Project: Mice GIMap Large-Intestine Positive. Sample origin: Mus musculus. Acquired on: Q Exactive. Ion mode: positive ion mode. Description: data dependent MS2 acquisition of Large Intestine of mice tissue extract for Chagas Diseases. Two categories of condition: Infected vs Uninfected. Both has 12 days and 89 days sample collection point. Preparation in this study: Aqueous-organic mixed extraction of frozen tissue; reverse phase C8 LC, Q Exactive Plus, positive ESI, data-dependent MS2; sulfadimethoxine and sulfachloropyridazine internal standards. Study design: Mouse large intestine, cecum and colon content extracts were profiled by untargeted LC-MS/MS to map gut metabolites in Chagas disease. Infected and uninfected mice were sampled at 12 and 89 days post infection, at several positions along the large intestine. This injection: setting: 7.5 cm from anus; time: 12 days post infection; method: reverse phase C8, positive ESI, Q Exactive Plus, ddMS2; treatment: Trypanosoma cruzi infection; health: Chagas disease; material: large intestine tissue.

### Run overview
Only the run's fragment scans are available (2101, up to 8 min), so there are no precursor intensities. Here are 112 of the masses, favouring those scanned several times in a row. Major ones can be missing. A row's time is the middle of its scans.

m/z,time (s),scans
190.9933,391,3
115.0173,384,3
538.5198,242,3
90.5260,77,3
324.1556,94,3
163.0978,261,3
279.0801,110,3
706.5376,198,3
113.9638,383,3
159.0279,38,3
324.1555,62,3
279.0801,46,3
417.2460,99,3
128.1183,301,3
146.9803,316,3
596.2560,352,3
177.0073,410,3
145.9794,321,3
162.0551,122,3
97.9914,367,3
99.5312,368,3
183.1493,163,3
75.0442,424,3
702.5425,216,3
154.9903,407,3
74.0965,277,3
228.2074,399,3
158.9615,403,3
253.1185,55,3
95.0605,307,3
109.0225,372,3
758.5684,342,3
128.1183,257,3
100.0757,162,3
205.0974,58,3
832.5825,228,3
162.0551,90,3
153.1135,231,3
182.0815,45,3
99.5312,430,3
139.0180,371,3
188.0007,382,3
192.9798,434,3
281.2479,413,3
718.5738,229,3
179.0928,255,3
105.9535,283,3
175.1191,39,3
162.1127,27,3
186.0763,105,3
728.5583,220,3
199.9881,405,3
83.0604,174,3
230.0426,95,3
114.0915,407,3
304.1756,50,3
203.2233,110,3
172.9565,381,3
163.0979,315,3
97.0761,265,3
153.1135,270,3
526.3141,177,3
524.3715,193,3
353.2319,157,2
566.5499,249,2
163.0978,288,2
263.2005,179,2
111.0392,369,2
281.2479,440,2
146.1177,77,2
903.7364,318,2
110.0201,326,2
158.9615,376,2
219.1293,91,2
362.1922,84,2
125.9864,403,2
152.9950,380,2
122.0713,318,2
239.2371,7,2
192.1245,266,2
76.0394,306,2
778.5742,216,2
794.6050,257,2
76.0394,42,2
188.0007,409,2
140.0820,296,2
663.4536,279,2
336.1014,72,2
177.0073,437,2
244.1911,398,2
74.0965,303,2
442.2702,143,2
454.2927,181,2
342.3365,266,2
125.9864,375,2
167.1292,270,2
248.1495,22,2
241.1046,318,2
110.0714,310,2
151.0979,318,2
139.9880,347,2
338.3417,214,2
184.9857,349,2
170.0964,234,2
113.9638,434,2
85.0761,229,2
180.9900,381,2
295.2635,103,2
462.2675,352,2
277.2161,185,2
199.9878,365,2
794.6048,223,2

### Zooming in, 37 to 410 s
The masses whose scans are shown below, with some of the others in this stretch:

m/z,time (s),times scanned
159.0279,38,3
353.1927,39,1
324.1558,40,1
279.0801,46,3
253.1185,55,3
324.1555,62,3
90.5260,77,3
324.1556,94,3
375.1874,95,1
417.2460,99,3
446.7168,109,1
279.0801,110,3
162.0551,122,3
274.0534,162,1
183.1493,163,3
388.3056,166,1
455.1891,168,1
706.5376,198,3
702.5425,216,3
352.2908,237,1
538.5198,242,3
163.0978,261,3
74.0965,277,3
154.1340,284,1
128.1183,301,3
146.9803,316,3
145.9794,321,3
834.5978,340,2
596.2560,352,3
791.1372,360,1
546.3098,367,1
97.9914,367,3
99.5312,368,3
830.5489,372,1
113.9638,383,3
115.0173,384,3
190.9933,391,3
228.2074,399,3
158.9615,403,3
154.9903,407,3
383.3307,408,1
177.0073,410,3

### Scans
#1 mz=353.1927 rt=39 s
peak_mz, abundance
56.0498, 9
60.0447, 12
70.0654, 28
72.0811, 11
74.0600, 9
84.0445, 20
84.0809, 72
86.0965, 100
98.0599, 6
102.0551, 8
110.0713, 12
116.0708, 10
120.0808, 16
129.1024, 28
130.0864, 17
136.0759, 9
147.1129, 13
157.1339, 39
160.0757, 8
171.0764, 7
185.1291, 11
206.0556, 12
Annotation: Low-mass fragments fit 157.1339 C8H17N2O+, 147.1129 C6H15N2O2+, 136.0759 C8H10NO+, 130.0864 C6H12NO2+, 129.1024 C6H13N2O+, 120.0808 C8H10N+, 116.0708 C5H10NO2+, 110.0713 C5H8N3+, 102.0551 C4H8NO2+, 98.0599 C5H8NO+, 86.0965 C5H12N+, 84.0809 C5H10N+, 84.0445 C4H6NO+, 74.0600 C3H8NO+, 72.0811 C4H10N+, 70.0654 C4H8N+, 60.0447 C2H6NO+, 56.0498 C3H6N+. Possible markers: 120.0808 (phenylalanine immonium), 86.0965 (leucine or isoleucine immonium), 84.0809 (lysine or pipecolate immonium). Formula candidates: C15H25N6O4+, score 0.13; C15H33N2O3S2+, score 0.11. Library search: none.

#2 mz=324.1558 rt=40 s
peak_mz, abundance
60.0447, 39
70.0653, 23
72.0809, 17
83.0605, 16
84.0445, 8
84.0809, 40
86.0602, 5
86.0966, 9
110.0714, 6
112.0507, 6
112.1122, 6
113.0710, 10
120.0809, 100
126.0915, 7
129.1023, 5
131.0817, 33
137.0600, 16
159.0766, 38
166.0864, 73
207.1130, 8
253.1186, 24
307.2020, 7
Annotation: [M+H]+ of C15H21N3O5; probably Ala-Ser-Phe, CC(N)C(=O)NC(CO)C(=O)NC(Cc1ccccc1)C(=O)O or a near isomer. Confidence 0.76. Class: Polypeptides.
Assigned peaks:
60.0447 C2H6NO+
70.0653 C4H8N+
72.0809 C4H10N+
83.0605 C4H7N2+
84.0445 C4H6NO+
84.0809 C5H10N+
86.0602 C4H8NO+
86.0966 C5H12N+
110.0714 C5H8N3+
112.0507 C4H6N3O+
112.1122 C7H14N+
113.0710 C5H9N2O+
120.0809 C8H10N+
126.0915 C7H12NO+
129.1023 C6H13N2O+
131.0817 C5H11N2O2+
137.0600 C8H9O2+
159.0766 C6H11N2O3+
166.0864 C9H12NO2+
207.1130 C11H15N2O2+
253.1186 C12H17N2O4+ loss of C3H5NO

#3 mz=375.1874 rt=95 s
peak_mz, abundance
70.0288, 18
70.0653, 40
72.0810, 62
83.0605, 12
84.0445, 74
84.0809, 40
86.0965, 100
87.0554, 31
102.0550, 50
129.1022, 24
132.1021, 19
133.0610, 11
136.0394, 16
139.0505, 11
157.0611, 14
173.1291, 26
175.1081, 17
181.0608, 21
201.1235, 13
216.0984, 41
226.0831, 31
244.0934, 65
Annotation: Ion C15H27N4O7+, likely [M+H]+ of C15H26N4O7; structure open. Confidence 0.96.
Assigned peaks:
70.0288 C3H4NO+
70.0653 C4H8N+
72.0810 C4H10N+
83.0605 C4H7N2+
84.0445 C4H6NO+
84.0809 C5H10N+
86.0965 C5H12N+
87.0554 C3H7N2O+
102.0550 C4H8NO2+
129.1022 C6H13N2O+
132.1021 C6H14NO2+
133.0610 C4H9N2O3+
136.0394 C7H6NO2+
139.0505 C6H7N2O2+
157.0611 C6H9N2O3+
173.1291 C8H17N2O2+
175.1081 C7H15N2O3+
181.0608 C8H9N2O3+
201.1235 C9H17N2O3+
216.0984 C8H14N3O4+
226.0831 C9H12N3O4+
244.0934 C9H14N3O5+

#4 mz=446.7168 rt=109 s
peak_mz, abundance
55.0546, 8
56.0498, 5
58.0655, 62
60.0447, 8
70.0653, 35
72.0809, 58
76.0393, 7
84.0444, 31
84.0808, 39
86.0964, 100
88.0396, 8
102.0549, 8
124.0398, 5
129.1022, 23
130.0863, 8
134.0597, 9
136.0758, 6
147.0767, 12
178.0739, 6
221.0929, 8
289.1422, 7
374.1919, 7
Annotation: Low-mass fragments fit 147.0767 C5H11N2O3+, 136.0758 C8H10NO+, 130.0863 C6H12NO2+, 129.1022 C6H13N2O+, 124.0398 C6H6NO2+, 102.0549 C4H8NO2+, 88.0396 C3H6NO2+, 86.0964 C5H12N+, 84.0808 C5H10N+, 84.0444 C4H6NO+, 76.0393 C2H6NO2+, 72.0809 C4H10N+, 70.0653 C4H8N+, 60.0447 C2H6NO+, 58.0655 C3H8N+, 56.0498 C3H6N+, 55.0546 C4H7+. Possible markers: 86.0964 (leucine or isoleucine immonium), 84.0808 (lysine or pipecolate immonium), 84.0444 (glutamate or glutamine fragment). Formula: undetermined. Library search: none.

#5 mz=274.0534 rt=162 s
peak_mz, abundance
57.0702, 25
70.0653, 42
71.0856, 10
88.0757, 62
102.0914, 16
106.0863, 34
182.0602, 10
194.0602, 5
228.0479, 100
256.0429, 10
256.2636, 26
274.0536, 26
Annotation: Formula only (level 4): C14H11NO3S, [M+H]+.
Assigned peaks:
182.0602 C12H8NO+ loss of C2H4O2S
194.0602 C13H8NO+ loss of CH4O2S
228.0479 C13H10NOS+ loss of CH2O2
256.0429 C14H10NO2S+ loss of H2O
274.0536 C14H12NO3S+ precursor

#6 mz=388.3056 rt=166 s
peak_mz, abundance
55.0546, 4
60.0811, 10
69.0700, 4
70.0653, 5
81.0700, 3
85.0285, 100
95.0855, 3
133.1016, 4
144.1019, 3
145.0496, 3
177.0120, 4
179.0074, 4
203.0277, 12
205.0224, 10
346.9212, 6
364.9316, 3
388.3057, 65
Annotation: [M+H]+ of CAR 14:0;O, C21H41NO5 (rule-based lipid annotation).
Assigned peaks:
60.0811 C3H10N+
69.0700 C5H9+
70.0653 C4H8N+
85.0285 C4H5O2+
388.3057 C21H42NO5+ precursor

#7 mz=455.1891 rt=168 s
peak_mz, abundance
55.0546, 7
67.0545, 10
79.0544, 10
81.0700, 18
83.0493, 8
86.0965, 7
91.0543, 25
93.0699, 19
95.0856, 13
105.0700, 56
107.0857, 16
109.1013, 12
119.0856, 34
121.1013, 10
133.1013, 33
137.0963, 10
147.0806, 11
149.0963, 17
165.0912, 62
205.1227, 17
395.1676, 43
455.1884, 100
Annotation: Neutral losses: C2H4O2 to 395.1676. Low-mass fragments fit 149.0963 C10H13O+, 137.0963 C9H13O+, 133.1013 C10H13+, 121.1013 C9H13+, 119.0856 C9H11+, 109.1013 C8H13+, 107.0857 C8H11+, 105.0700 C8H9+, 95.0856 C7H11+, 93.0699 C7H9+, 91.0543 C7H7+, 86.0965 C5H12N+, 83.0493 C5H7O+, 81.0700 C6H9+, 79.0544 C6H7+, 67.0545 C5H7+, 55.0546 C4H7+. Possible markers: 91.0543 (benzyl or tropylium). Formula: undetermined. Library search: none.

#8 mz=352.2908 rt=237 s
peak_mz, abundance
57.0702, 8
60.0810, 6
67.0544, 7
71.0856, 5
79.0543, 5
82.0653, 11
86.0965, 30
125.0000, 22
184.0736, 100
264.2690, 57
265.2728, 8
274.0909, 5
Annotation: Low-mass fragments fit 86.0965 C5H12N+, 82.0653 C5H8N+, 79.0543 C6H7+, 67.0544 C5H7+, 60.0810 C3H10N+, 57.0702 C4H9+. Formula: undetermined. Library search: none.

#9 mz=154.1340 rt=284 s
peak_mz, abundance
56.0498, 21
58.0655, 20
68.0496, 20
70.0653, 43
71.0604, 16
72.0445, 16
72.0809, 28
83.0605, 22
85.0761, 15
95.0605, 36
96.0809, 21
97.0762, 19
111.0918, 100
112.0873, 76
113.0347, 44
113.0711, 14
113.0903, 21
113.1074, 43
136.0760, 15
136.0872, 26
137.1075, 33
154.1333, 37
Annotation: Neutral losses: NH3 to 137.1075, C3H6 to 112.0873, C3H9N to 95.0605. Low-mass fragments fit 137.1075 C8H13N2+, 113.1074 C6H13N2+, 112.0873 C5H10N3+, 111.0918 C6H11N2+, 97.0762 C5H9N2+, 96.0809 C6H10N+, 95.0605 C5H7N2+, 85.0761 C4H9N2+, 83.0605 C4H7N2+, 72.0809 C4H10N+, 71.0604 C3H7N2+, 70.0653 C4H8N+, 68.0496 C4H6N+, 58.0655 C3H8N+, 56.0498 C3H6N+. Possible markers: 70.0653 (proline immonium). Formula: undetermined. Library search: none.

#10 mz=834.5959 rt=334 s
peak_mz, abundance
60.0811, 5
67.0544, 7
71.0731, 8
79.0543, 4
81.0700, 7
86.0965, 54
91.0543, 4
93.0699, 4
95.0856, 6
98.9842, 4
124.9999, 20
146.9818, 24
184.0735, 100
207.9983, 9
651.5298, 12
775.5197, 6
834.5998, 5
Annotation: Tentative composition C46H86NNaO8P+. Confidence 0.86. Class: Glycerophospholipids. This scan alone may not settle the call.
Assigned peaks:
60.0811 C3H10N+
67.0544 C5H7+
81.0700 C6H9+
86.0965 C5H12N+
93.0699 C7H9+
95.0856 C7H11+
146.9818 C2H5NaO4P+
207.9983 C3H8NNaO6P+
834.5998 C46H86NNaO8P+ precursor

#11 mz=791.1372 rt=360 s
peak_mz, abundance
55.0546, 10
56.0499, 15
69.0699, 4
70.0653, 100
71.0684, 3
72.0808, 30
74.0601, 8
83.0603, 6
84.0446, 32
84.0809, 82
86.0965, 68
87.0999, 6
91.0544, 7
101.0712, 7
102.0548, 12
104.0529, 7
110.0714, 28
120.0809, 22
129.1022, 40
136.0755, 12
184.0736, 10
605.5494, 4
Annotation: Low-mass fragments fit 136.0755 C8H10NO+, 129.1022 C6H13N2O+, 120.0809 C8H10N+, 110.0714 C5H8N3+, 102.0548 C4H8NO2+, 101.0712 C4H9N2O+, 91.0544 C7H7+, 86.0965 C5H12N+, 84.0809 C5H10N+, 84.0446 C4H6NO+, 83.0603 C4H7N2+, 74.0601 C3H8NO+, 72.0808 C4H10N+, 70.0653 C4H8N+, 56.0499 C3H6N+, 55.0546 C4H7+. Possible markers: 120.0809 (phenylalanine immonium), 110.0714 (histidine immonium), 84.0809 (lysine or pipecolate immonium). Formula: undetermined. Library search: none.

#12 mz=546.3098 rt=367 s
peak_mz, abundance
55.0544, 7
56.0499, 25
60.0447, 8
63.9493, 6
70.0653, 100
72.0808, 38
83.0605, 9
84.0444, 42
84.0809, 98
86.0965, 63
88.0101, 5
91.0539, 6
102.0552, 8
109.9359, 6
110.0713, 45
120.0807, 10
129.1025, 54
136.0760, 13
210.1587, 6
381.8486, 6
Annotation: Low-mass fragments fit 136.0760 C8H10NO+, 129.1025 C6H13N2O+, 120.0807 C8H10N+, 110.0713 C5H8N3+, 102.0552 C4H8NO2+, 91.0539 C7H7+, 86.0965 C5H12N+, 84.0809 C5H10N+, 84.0444 C4H6NO+, 83.0605 C4H7N2+, 72.0808 C4H10N+, 70.0653 C4H8N+, 60.0447 C2H6NO+, 56.0499 C3H6N+, 55.0544 C4H7+. Possible markers: 110.0713 (histidine immonium), 86.0965 (leucine or isoleucine immonium), 84.0809 (lysine or pipecolate immonium). Formula: undetermined. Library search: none.

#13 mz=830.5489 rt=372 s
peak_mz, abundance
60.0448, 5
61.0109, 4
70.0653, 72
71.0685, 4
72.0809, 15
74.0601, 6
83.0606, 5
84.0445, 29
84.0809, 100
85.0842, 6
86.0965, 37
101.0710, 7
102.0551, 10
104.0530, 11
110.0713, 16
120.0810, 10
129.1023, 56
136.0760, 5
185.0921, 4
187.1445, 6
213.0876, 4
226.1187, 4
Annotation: Low-mass fragments fit 136.0760 C8H10NO+, 129.1023 C6H13N2O+, 120.0810 C8H10N+, 110.0713 C5H8N3+, 102.0551 C4H8NO2+, 101.0710 C4H9N2O+, 86.0965 C5H12N+, 84.0809 C5H10N+, 84.0445 C4H6NO+, 74.0601 C3H8NO+, 72.0809 C4H10N+, 70.0653 C4H8N+, 60.0448 C2H6NO+. Possible markers: 110.0713 (histidine immonium), 86.0965 (leucine or isoleucine immonium), 84.0809 (lysine or pipecolate immonium). Formula: undetermined. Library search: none.

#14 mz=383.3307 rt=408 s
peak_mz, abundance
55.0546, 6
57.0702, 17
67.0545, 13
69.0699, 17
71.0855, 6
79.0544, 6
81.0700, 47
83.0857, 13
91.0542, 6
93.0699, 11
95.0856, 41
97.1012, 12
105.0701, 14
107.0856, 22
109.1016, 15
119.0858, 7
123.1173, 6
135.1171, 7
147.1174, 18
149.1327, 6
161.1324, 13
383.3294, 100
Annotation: [M+H]+ of C27H42O; a weak lead is 3,5-cholestadien-7-one, CC(C)CCCC(C)C1CCC2C3C(=O)C=C4C=CCCC4(C)C3CCC12C or something close to it. Confidence 0.51. Class: Steroids and steroid derivatives.
Assigned peaks:
55.0546 C4H7+
57.0702 C4H9+
67.0545 C5H7+
69.0699 C5H9+
71.0855 C5H11+
79.0544 C6H7+
81.0700 C6H9+
83.0857 C6H11+
91.0542 C7H7+
93.0699 C7H9+
95.0856 C7H11+
97.1012 C7H13+
105.0701 C8H9+
107.0856 C8H11+
109.1016 C8H13+
119.0858 C9H11+
123.1173 C9H15+
135.1171 C10H15+
147.1174 C11H15+
149.1327 C11H17+
161.1324 C12H17+
383.3294 C27H43O+ precursor
Structure candidates for C27H42O [M+H]+, most likely first:
3,5-cholestadien-7-one, CC(C)CCCC(C)C1CCC2C3C(=O)C=C4C=CCCC4(C)C3CCC12C, p=41%
CC(C)CCCC(C)C1CCC2C3=CC=C4CC(=O)CCC4(C)C3CCC21C, p=20%
CC(C)CCCC(C)C1CCC2C3=CC(=O)C4CC=CCC4(C)C3CCC21C, p=6%
not listed, p=33%

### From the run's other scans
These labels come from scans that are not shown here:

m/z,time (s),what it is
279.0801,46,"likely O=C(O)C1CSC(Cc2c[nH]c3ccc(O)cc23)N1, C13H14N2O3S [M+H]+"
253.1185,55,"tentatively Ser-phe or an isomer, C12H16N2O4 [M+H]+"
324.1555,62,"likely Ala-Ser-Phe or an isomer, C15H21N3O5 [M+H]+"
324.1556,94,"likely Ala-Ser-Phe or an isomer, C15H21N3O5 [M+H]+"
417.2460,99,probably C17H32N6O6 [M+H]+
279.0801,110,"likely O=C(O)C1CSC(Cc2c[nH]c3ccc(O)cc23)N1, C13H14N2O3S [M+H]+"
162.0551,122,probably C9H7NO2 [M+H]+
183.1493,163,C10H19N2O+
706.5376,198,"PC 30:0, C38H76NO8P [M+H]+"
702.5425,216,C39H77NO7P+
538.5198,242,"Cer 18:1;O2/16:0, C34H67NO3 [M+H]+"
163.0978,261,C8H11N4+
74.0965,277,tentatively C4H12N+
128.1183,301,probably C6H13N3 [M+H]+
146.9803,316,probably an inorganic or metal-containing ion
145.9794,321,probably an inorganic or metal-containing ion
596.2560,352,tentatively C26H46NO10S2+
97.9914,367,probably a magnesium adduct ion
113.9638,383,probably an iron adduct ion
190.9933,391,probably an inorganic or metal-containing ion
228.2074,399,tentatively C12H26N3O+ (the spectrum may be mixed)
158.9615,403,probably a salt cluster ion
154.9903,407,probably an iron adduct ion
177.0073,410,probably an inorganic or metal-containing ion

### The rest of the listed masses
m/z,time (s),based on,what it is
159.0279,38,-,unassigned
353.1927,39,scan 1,unassigned
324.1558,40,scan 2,"likely Ala-Ser-Phe or an isomer, C15H21N3O5 [M+H]+"
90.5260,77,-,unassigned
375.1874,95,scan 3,probably C15H26N4O7 [M+H]+
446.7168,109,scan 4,unassigned
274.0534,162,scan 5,probably C14H11NO3S [M+H]+
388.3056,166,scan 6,"CAR 14:0;O, C21H41NO5 [M+H]+"
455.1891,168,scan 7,unassigned
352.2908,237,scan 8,unassigned
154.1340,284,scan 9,unassigned
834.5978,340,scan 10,tentatively C46H86NNaO8P+
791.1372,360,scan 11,unassigned
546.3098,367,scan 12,unassigned
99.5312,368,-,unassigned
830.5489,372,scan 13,unassigned
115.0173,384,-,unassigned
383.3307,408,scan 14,"tentatively 3,5-cholestadien-7-one or an isomer, C27H42O [M+H]+"